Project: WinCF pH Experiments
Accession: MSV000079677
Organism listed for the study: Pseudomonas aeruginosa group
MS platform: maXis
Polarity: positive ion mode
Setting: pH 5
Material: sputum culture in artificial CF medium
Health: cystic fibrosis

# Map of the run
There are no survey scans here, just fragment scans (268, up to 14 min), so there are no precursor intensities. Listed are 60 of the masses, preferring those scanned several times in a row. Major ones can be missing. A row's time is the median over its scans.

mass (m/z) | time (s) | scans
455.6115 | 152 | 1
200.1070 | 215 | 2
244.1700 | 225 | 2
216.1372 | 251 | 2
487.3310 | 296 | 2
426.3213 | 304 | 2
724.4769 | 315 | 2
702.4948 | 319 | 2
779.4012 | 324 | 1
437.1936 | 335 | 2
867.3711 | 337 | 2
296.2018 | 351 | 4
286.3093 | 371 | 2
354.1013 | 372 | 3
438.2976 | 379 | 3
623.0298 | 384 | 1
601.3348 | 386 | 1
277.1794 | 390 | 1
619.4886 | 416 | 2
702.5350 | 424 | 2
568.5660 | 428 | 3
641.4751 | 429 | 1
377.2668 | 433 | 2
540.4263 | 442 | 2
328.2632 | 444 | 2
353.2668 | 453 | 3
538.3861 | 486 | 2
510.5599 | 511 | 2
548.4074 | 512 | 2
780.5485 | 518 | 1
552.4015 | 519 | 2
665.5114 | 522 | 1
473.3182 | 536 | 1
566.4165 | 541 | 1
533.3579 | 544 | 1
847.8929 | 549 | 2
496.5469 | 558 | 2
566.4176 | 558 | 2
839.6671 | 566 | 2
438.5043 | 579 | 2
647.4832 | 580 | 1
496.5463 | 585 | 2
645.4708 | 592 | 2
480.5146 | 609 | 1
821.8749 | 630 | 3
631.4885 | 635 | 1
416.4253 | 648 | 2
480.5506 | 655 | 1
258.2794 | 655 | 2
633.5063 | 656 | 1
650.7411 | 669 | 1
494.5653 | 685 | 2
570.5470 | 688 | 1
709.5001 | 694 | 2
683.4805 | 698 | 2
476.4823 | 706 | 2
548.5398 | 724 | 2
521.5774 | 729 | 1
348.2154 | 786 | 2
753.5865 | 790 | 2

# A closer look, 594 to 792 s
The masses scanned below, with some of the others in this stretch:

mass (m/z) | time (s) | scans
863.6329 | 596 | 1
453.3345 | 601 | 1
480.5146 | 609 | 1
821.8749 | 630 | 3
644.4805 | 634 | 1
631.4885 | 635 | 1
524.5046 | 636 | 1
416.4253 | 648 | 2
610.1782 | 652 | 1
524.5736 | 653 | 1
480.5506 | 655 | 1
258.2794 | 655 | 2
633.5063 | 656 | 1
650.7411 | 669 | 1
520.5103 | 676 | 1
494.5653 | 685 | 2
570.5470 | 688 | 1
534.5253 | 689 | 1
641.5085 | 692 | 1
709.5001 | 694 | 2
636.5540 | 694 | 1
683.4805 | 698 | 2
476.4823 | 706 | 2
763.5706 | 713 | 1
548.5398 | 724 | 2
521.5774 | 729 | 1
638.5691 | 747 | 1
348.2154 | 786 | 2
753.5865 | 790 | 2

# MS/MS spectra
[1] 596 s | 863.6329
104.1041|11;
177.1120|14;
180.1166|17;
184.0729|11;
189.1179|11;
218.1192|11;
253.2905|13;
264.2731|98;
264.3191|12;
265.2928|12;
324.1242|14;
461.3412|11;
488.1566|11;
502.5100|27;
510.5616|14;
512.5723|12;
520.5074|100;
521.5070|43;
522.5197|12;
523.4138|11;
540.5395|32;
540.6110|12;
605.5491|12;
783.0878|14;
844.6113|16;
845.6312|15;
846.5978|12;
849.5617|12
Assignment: Best ion formula, uncertain: C46H88NO13+. The selected precursor is its M+1 isotope peak.

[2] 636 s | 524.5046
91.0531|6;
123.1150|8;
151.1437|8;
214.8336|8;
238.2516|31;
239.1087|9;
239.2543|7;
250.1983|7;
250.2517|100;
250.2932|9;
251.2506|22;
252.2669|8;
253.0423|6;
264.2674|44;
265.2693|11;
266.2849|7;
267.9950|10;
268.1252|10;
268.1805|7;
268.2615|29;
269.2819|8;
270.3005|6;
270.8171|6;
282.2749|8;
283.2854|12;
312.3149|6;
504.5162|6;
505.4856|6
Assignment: Tentatively the lipid Cer 33:1;O2 (C33H65NO3, [M+H]+).
Annotated peaks: 269.2819: C18H37O+ | 268.2615: C17H34NO+ | 266.2849: C18H36N+ | 264.2674: C18H34N+ | 252.2669: C17H34N+ | 250.2517: C17H32N+ | 238.2516: C16H32N+ | 91.0531: C7H7+

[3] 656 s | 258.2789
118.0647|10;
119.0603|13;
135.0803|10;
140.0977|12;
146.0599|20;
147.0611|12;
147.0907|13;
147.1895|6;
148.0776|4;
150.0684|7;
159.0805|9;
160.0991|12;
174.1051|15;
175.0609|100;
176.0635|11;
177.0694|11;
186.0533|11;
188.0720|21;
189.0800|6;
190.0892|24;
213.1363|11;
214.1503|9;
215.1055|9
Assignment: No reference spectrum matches. No formula scored well.

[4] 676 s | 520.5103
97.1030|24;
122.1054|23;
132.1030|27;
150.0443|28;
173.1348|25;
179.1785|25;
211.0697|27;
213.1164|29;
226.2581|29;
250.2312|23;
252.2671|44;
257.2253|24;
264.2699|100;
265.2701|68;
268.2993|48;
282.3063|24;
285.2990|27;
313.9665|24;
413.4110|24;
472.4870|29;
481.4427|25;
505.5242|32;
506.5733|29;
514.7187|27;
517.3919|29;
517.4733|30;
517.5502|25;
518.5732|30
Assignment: Lipid: Cer 18:1;O2/16:0 (C34H67NO3, [M+H-H2O]+).
Annotated peaks: 472.4870: C33H62N+ loss of CH4O2 | 268.2993: C18H38N+ | 264.2699: C18H34N+ | 257.2253: C19H29+ | 252.2671: C17H34N+ | 179.1785: C13H23+

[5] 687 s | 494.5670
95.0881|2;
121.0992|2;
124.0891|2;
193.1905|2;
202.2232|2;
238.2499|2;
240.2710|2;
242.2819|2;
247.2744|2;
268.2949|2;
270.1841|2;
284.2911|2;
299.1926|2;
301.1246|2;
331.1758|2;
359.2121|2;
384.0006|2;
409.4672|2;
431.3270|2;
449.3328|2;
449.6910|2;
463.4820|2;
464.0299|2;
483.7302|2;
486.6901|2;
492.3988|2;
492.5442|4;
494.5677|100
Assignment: Best ion formula, uncertain: C34H72N+.

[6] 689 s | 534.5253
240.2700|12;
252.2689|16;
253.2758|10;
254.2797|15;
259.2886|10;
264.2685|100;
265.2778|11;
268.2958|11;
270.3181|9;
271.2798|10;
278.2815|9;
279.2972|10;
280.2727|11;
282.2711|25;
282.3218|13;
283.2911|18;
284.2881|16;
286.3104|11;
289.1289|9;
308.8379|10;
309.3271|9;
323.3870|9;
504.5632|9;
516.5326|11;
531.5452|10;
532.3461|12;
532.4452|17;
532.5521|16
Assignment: Cer 18:1;O2/17:0, C35H69NO3, [M+H-H2O]+; ceramide by its class-specific fragments.
Annotated peaks: 286.3104: C18H40NO+ | 264.2685: C18H34N+ | 252.2689: C17H34N+

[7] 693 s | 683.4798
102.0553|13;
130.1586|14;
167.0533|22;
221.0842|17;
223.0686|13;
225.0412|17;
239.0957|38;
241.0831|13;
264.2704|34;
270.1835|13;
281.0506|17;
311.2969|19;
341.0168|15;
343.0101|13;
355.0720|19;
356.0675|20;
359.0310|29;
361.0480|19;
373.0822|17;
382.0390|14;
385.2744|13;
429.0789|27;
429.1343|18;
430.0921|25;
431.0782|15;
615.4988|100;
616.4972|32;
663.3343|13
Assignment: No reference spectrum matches. No formula scored well. Small ions: 130.1586 C8H20N+, 102.0553 C4H8NO2+.

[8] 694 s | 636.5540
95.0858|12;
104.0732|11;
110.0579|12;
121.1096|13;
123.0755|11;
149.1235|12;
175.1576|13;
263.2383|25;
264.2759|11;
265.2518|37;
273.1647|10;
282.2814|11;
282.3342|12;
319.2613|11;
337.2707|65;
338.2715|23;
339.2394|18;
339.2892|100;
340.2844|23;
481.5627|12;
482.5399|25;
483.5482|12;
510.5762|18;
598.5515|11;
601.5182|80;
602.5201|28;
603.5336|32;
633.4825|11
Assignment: Ion formula C39H74NO5+; adduct and structure open.

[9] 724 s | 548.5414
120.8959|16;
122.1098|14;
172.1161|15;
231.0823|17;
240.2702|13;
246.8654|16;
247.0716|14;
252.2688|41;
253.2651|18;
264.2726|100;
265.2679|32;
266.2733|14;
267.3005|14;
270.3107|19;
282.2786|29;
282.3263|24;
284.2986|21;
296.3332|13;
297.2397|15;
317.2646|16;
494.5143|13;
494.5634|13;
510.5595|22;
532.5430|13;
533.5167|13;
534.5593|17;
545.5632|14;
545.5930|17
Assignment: Ion formula C36H70NO2+; adduct and structure open. Some main peaks are unassigned, so the spectrum may be mixed.

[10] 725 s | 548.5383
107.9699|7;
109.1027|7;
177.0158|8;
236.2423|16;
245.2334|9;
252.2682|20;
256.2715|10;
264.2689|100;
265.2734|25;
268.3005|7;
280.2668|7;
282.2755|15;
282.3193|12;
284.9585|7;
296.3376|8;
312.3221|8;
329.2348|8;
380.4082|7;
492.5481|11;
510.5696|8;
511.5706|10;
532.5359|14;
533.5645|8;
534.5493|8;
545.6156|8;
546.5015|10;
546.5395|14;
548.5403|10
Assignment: [M+H-H2O]+ of Cer 18:1;O2/18:0, C36H71NO3 (rule-based lipid annotation). Double-bond positions are not determined.
Annotated peaks: 548.5403: C36H70NO2+ precursor | 492.5481: C34H70N+ loss of C2O2 | 268.3005: C18H38N+ | 264.2689: C18H34N+ | 252.2682: C17H34N+

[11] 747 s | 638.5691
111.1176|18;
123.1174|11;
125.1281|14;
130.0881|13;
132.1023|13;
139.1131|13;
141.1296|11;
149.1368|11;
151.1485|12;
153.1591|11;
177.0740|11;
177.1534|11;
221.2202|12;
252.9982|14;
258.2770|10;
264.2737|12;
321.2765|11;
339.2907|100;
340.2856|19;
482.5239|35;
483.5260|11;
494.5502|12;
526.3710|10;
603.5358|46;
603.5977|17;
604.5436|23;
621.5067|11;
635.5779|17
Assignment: Best ion formula, uncertain: C39H76NO5+.

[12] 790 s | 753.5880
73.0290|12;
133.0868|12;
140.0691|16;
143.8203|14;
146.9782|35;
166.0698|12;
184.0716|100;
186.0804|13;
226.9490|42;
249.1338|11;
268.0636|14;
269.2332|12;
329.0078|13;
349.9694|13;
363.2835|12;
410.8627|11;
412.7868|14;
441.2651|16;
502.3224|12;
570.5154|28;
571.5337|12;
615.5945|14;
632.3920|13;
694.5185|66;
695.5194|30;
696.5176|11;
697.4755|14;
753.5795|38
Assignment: Best ion formula, uncertain: C41H83N2NaO6P+.

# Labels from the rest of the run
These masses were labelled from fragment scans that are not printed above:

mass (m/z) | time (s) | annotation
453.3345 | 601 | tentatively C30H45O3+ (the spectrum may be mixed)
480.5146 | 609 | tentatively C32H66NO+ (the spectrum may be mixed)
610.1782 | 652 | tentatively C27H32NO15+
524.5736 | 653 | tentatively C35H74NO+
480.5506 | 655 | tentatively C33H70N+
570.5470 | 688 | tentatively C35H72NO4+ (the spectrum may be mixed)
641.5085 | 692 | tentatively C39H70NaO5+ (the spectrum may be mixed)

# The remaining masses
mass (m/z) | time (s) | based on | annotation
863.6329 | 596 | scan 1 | perhaps an isotope peak of C46H88NO13+
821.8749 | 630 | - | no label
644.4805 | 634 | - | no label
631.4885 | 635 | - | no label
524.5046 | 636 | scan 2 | tentatively Cer 33:1;O2, C33H65NO3 [M+H]+
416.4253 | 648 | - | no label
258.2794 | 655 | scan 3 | no label
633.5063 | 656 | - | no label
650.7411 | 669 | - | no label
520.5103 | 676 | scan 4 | Cer 18:1;O2/16:0, C34H67NO3 [M+H-H2O]+
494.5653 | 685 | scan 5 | tentatively C34H72N+
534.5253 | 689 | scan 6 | Cer 18:1;O2/17:0, C35H69NO3 [M+H-H2O]+
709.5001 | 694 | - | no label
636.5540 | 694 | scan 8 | probably C39H74NO5+
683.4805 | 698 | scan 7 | no label
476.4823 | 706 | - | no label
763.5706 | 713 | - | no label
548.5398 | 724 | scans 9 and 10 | Cer 18:1;O2/18:0, C36H71NO3 [M+H-H2O]+
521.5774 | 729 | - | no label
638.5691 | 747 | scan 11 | tentatively C39H76NO5+
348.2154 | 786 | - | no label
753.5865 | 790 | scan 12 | tentatively C41H83N2NaO6P+